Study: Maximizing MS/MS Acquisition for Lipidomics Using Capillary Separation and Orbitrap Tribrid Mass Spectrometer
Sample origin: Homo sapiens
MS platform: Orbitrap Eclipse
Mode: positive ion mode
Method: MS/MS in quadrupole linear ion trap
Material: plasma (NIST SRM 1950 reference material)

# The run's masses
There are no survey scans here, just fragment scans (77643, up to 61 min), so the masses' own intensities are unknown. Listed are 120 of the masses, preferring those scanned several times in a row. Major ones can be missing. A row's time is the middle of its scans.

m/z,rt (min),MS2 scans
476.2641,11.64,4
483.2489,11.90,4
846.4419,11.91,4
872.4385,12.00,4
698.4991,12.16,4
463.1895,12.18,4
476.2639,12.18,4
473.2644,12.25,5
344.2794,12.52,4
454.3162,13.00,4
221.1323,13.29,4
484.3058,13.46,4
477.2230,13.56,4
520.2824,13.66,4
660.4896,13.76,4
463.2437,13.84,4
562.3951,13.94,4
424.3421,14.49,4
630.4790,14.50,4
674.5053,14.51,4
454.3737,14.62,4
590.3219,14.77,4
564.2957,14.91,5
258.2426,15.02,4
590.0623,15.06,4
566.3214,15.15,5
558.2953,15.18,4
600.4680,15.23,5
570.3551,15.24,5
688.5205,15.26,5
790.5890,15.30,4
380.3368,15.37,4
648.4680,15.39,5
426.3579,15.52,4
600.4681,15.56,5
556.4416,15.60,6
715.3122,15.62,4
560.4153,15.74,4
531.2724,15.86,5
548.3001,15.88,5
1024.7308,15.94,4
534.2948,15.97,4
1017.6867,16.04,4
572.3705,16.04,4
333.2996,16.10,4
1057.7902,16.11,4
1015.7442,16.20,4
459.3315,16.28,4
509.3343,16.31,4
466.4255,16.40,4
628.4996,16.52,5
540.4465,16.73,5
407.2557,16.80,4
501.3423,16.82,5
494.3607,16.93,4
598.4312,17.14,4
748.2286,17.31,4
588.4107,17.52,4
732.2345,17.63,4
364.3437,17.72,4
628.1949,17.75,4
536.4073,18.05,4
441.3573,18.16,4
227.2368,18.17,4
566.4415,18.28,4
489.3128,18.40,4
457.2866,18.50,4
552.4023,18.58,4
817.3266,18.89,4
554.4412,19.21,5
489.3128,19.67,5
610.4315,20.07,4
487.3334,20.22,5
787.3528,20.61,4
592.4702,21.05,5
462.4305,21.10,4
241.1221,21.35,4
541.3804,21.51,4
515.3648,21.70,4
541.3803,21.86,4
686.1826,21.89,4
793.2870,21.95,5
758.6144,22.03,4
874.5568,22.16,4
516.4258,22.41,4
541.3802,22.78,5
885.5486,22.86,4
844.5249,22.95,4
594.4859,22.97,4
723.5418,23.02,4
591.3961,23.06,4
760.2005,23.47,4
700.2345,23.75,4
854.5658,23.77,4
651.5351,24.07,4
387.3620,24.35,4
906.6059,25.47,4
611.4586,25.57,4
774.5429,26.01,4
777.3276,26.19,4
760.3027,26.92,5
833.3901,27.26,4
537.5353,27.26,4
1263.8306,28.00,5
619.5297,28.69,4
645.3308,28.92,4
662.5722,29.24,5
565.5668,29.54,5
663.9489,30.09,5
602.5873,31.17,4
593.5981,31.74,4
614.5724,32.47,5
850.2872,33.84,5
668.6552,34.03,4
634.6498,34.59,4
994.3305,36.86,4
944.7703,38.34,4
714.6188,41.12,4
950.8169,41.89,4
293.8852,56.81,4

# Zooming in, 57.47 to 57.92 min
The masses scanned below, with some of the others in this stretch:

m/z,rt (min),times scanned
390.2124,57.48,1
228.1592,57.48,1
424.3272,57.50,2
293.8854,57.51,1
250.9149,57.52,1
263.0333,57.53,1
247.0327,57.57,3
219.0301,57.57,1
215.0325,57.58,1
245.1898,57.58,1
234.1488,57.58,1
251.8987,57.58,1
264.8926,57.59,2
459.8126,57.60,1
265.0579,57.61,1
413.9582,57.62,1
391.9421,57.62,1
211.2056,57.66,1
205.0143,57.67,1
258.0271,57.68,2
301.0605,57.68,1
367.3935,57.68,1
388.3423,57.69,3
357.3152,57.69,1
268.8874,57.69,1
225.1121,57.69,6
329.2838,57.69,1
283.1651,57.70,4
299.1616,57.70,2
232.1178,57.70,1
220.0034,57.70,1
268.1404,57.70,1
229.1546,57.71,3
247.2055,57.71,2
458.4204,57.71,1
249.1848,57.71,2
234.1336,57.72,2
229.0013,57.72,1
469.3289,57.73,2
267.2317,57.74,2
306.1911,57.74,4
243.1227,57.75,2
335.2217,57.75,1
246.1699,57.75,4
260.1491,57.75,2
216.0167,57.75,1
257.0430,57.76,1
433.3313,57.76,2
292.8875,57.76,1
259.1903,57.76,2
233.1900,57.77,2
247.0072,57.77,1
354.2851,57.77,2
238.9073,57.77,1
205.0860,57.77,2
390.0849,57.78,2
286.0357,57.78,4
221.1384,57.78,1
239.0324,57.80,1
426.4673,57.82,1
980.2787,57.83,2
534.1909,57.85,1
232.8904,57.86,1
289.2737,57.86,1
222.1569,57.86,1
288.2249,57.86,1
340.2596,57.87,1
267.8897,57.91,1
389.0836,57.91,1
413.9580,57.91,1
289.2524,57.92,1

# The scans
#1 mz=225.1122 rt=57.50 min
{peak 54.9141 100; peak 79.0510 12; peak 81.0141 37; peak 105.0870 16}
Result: Composition C12H17O4+; not identified further. This scan alone may not settle the call. Some main peaks are unassigned, so the spectrum may be mixed.

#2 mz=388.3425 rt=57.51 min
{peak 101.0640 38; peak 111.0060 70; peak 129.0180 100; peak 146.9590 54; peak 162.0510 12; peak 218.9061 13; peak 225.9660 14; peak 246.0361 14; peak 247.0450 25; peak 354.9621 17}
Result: Best ion formula, uncertain: C22H46NO4+. Some main peaks are unassigned, so the spectrum may be mixed.

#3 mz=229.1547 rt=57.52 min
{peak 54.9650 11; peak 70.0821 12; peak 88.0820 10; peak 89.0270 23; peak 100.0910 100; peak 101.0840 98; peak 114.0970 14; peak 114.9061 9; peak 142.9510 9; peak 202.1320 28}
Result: Best ion formula, uncertain: C11H21N2O3+. This scan alone may not settle the call.

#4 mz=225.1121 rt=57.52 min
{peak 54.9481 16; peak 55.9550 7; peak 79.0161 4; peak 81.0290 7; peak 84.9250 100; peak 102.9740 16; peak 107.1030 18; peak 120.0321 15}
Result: Composition C12H17O4+; not identified further. This scan alone may not settle the call. Some main peaks are unassigned, so the spectrum may be mixed.

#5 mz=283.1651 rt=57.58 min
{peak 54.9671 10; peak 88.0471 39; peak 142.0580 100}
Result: Best ion formula, uncertain: C14H23N2O4+. This scan alone may not settle the call. Some main peaks are unassigned, so the spectrum may be mixed.

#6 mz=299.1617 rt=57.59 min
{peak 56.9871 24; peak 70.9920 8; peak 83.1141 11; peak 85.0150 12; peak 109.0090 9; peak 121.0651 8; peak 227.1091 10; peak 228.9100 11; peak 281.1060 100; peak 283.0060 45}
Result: Best ion formula, uncertain: C17H24NaO3+. Another ion of the same compound would help confirm this.

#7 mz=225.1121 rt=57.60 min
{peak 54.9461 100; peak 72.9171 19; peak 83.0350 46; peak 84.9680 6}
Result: Composition C12H17O4+; not identified further. This scan alone may not settle the call. Some main peaks are unassigned, so the spectrum may be mixed.

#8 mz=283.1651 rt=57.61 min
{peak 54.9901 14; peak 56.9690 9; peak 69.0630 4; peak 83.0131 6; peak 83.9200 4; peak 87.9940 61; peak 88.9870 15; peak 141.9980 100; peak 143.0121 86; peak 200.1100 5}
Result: Best ion formula, uncertain: C14H23N2O4+. This scan alone may not settle the call.
Assigned peaks: m/z 83.0131 C4H3O2+ | m/z 88.9870 C2HO4+
Ranked candidates for C7H11NO2 [2M+H]+: 0.24 1-morpholin-4-ylprop-2-en-1-one, C=CC(=O)N1CCOCC1 | 0.76 not listed

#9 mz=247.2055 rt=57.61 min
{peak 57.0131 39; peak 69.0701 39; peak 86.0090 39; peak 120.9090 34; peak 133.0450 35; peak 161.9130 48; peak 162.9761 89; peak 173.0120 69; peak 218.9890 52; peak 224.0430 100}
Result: No confident match or formula.

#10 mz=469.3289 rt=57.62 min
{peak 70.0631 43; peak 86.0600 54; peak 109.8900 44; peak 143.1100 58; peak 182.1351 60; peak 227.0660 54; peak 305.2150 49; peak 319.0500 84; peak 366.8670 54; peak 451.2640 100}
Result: Best ion formula, uncertain: C28H46NaO4+. Another ion of the same compound would help confirm this.

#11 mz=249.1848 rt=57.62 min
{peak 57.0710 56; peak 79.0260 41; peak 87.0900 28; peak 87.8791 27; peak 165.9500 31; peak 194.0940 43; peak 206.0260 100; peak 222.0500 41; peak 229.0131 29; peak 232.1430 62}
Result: Best ion formula, uncertain: C16H25O2+. This scan alone may not settle the call. Some main peaks are unassigned, so the spectrum may be mixed.

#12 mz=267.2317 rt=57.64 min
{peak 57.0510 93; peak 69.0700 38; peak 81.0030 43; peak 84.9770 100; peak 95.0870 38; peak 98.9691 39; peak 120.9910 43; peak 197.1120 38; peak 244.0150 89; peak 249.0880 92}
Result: Best ion formula, uncertain: C17H31O2+. Some main peaks are unassigned, so the spectrum may be mixed.

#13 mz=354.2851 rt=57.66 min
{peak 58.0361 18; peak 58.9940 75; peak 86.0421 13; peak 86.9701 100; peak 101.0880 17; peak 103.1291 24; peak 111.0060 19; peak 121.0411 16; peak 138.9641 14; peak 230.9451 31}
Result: Not annotated.

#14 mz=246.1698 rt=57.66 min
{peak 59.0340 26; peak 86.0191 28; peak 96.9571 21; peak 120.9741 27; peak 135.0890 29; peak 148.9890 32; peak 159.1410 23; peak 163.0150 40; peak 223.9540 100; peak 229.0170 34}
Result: Best ion formula, uncertain: C12H24NO4+. Some main peaks are unassigned, so the spectrum may be mixed.

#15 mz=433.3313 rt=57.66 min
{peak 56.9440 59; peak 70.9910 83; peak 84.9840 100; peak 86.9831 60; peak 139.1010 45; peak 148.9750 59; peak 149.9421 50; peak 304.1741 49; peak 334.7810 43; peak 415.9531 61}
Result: Best ion formula, uncertain: C27H45O4+. Some main peaks are unassigned, so the spectrum may be mixed.

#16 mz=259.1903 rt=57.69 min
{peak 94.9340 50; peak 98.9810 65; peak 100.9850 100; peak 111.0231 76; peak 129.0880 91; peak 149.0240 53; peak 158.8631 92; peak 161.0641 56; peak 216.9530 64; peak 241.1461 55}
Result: Best ion formula, uncertain: C14H27O4+. Some main peaks are unassigned, so the spectrum may be mixed.

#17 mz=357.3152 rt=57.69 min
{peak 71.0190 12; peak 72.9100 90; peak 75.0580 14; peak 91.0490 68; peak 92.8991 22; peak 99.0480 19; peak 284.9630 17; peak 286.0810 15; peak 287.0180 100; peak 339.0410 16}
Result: No confident match or formula.

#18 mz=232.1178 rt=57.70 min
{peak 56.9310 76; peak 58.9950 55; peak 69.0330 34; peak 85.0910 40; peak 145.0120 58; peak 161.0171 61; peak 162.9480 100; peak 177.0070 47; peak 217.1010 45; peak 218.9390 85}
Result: Best ion formula, uncertain: C10H18NO5+. Some main peaks are unassigned, so the spectrum may be mixed.

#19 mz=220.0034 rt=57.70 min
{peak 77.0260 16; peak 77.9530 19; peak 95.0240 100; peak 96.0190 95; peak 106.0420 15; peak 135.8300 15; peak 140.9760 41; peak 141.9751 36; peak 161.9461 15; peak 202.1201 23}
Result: Unknown.

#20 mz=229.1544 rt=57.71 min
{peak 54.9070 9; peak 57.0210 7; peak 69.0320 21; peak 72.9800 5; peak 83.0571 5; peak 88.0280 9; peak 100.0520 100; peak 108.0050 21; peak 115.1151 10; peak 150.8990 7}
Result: Best ion formula, uncertain: C11H21N2O3+. This scan alone may not settle the call.

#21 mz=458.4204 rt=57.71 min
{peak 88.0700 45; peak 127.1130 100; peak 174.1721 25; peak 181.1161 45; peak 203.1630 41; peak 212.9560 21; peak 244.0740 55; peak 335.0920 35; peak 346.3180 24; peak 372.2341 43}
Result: Best ion formula, uncertain: C27H56NO4+. Some main peaks are unassigned, so the spectrum may be mixed.

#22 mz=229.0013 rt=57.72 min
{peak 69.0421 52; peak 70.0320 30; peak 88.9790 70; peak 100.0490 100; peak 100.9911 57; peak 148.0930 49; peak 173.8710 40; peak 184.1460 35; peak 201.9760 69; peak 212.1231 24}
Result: Unassigned.

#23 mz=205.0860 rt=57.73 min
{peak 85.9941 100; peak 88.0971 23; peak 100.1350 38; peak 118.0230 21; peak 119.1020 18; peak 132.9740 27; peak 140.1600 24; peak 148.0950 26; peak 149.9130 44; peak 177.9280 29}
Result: Best ion formula, uncertain: C12H13O3+. Some main peaks are unassigned, so the spectrum may be mixed.

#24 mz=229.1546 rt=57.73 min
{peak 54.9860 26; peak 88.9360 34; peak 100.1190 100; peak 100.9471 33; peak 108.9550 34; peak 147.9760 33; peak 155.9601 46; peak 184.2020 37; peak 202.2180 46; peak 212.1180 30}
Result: Best ion formula, uncertain: C11H21N2O3+. This scan alone may not settle the call. Some main peaks are unassigned, so the spectrum may be mixed.

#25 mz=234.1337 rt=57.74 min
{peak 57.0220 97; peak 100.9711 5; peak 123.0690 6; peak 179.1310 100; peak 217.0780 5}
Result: Best ion formula, uncertain: C10H20NO5+. Another ion of the same compound would help confirm this. Some main peaks are unassigned, so the spectrum may be mixed.

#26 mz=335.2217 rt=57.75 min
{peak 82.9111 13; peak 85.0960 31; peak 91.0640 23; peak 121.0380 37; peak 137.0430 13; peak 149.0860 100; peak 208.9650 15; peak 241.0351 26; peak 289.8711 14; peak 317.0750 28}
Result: Best ion formula, uncertain: C20H31O4+.

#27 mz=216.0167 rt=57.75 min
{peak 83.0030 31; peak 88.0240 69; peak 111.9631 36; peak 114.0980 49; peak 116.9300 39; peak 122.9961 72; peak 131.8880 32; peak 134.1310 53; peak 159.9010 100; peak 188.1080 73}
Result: No annotation.

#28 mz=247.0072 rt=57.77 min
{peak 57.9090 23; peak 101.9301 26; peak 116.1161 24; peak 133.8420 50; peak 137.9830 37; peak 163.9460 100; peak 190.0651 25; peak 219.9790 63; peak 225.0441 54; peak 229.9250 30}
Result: Likely inorganic or metal-containing ion.

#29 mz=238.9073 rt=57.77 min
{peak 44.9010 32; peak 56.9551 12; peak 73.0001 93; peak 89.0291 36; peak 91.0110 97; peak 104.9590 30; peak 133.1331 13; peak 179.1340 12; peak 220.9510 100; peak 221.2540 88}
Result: No annotation.

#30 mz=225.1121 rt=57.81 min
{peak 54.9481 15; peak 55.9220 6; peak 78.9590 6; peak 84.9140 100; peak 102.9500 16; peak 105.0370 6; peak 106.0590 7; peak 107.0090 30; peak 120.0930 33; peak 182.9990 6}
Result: Composition C12H17O4+; not identified further. This scan alone may not settle the call. Some main peaks are unassigned, so the spectrum may be mixed.

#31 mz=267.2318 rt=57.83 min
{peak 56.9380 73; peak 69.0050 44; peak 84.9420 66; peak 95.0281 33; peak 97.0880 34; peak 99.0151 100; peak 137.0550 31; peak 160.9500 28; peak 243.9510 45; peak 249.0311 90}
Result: Best ion formula, uncertain: C17H31O2+. Some main peaks are unassigned, so the spectrum may be mixed.

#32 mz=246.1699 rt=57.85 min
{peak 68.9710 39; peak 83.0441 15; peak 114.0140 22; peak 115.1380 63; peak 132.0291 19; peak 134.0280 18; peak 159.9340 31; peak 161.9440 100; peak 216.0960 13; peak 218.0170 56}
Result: Best ion formula, uncertain: C12H24NO4+. Some main peaks are unassigned, so the spectrum may be mixed.

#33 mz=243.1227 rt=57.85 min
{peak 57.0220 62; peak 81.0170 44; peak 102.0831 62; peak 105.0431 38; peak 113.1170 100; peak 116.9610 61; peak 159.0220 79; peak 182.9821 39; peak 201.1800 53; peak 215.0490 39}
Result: Best ion formula, uncertain: C12H19O5+. Another ion of the same compound would help confirm this. Some main peaks are unassigned, so the spectrum may be mixed.

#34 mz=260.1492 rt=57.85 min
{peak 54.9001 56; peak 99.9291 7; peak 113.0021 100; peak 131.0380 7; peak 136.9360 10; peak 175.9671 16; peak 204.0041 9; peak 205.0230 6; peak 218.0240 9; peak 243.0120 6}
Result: Best ion formula, uncertain: C12H22NO5+. Some main peaks are unassigned, so the spectrum may be mixed.

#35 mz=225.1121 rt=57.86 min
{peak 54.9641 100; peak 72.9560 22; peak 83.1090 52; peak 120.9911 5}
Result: Composition C12H17O4+; not identified further. This scan alone may not settle the call. Some main peaks are unassigned, so the spectrum may be mixed.

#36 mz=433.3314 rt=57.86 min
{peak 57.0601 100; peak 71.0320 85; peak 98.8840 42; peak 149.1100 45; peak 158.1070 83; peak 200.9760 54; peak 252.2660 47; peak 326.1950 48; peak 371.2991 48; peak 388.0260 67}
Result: Best ion formula, uncertain: C27H45O4+. Some main peaks are unassigned, so the spectrum may be mixed.

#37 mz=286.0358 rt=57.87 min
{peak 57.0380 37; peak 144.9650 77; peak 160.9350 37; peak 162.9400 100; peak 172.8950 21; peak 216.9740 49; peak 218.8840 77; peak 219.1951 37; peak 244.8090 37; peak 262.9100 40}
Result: Likely inorganic or metal-containing ion.

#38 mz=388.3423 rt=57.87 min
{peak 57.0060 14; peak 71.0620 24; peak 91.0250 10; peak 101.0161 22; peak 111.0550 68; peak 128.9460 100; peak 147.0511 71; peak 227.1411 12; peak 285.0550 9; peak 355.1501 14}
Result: Best ion formula, uncertain: C22H46NO4+. This scan alone may not settle the call. Some main peaks are unassigned, so the spectrum may be mixed.

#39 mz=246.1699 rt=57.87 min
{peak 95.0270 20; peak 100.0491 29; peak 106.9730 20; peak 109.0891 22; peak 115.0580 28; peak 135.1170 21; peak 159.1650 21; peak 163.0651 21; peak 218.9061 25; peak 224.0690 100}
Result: Best ion formula, uncertain: C12H24NO4+. Some main peaks are unassigned, so the spectrum may be mixed.

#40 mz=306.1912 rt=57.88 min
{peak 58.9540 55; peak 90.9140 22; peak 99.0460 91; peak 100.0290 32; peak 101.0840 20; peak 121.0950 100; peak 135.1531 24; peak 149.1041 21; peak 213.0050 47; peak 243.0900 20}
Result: Best ion formula, uncertain: C14H28NO6+. This scan alone may not settle the call. Some main peaks are unassigned, so the spectrum may be mixed.

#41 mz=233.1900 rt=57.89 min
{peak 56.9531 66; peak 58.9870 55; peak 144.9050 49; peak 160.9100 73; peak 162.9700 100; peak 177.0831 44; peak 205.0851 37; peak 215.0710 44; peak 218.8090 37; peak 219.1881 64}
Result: Best ion formula, uncertain: C16H25O+. Some main peaks are unassigned, so the spectrum may be mixed.

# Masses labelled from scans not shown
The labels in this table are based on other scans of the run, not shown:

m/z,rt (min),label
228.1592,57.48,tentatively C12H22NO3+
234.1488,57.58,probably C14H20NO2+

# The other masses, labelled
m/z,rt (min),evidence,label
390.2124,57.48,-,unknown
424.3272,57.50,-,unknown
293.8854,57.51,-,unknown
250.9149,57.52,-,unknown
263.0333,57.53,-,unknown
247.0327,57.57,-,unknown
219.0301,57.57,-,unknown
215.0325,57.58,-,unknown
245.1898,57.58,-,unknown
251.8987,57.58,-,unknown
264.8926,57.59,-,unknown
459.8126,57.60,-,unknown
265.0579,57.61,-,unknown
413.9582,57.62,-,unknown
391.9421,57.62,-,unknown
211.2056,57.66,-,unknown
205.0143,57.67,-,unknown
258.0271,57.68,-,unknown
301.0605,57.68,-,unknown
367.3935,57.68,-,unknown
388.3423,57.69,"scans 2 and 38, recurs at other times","tentatively C22H46NO4+ (the spectrum may be mixed) (perhaps background, or a peak's tail)"
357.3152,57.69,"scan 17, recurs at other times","unknown (perhaps background, or a peak's tail)"
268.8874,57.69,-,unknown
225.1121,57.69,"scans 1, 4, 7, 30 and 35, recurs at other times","probably C12H17O4+ (the spectrum may be mixed) (perhaps background, or a peak's tail)"
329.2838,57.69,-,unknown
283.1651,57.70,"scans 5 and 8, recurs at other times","tentatively C14H23N2O4+ (the spectrum may be mixed) (perhaps background, or a peak's tail)"
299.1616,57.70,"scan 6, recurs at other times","tentatively C17H24NaO3+ (perhaps background, or a peak's tail)"
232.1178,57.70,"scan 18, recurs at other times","tentatively C10H18NO5+ (the spectrum may be mixed) (perhaps background, or a peak's tail)"
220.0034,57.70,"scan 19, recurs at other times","unknown (perhaps background, or a peak's tail)"
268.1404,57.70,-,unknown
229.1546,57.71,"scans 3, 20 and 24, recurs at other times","tentatively C11H21N2O3+ (perhaps background, or a peak's tail)"
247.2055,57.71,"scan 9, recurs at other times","unknown (perhaps background, or a peak's tail)"
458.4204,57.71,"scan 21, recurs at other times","tentatively C27H56NO4+ (the spectrum may be mixed) (perhaps background, or a peak's tail)"
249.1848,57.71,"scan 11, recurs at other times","tentatively C16H25O2+ (the spectrum may be mixed) (perhaps background, or a peak's tail)"
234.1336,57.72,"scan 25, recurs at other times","tentatively C10H20NO5+ (the spectrum may be mixed) (perhaps background, or a peak's tail)"
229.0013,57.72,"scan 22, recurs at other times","unknown (perhaps background, or a peak's tail)"
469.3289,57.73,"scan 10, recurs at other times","tentatively C28H46NaO4+ (perhaps background, or a peak's tail)"
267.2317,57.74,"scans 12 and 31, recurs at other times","tentatively C17H31O2+ (the spectrum may be mixed) (perhaps background, or a peak's tail)"
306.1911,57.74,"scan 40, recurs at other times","tentatively C14H28NO6+ (the spectrum may be mixed) (perhaps background, or a peak's tail)"
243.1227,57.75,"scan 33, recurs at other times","tentatively C12H19O5+ (the spectrum may be mixed) (perhaps background, or a peak's tail)"
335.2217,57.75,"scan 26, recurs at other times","tentatively C20H31O4+ (perhaps background, or a peak's tail)"
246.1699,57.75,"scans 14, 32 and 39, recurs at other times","tentatively C12H24NO4+ (the spectrum may be mixed) (perhaps background, or a peak's tail)"
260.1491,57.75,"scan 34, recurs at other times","tentatively C12H22NO5+ (the spectrum may be mixed) (perhaps background, or a peak's tail)"
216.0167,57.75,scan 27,unknown
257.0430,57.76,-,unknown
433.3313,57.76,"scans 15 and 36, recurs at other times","tentatively C27H45O4+ (the spectrum may be mixed) (perhaps background, or a peak's tail)"
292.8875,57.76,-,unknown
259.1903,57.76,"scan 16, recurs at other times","tentatively C14H27O4+ (the spectrum may be mixed) (perhaps background, or a peak's tail)"
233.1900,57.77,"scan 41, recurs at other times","tentatively C16H25O+ (the spectrum may be mixed) (perhaps background, or a peak's tail)"
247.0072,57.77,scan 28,probably an inorganic or metal-containing ion
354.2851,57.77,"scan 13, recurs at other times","unknown (perhaps background, or a peak's tail)"
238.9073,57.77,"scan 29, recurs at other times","unknown (perhaps background, or a peak's tail)"
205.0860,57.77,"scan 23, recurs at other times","tentatively C12H13O3+ (the spectrum may be mixed) (perhaps background, or a peak's tail)"
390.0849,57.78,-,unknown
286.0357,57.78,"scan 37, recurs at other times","probably an inorganic or metal-containing ion (perhaps background, or a peak's tail)"
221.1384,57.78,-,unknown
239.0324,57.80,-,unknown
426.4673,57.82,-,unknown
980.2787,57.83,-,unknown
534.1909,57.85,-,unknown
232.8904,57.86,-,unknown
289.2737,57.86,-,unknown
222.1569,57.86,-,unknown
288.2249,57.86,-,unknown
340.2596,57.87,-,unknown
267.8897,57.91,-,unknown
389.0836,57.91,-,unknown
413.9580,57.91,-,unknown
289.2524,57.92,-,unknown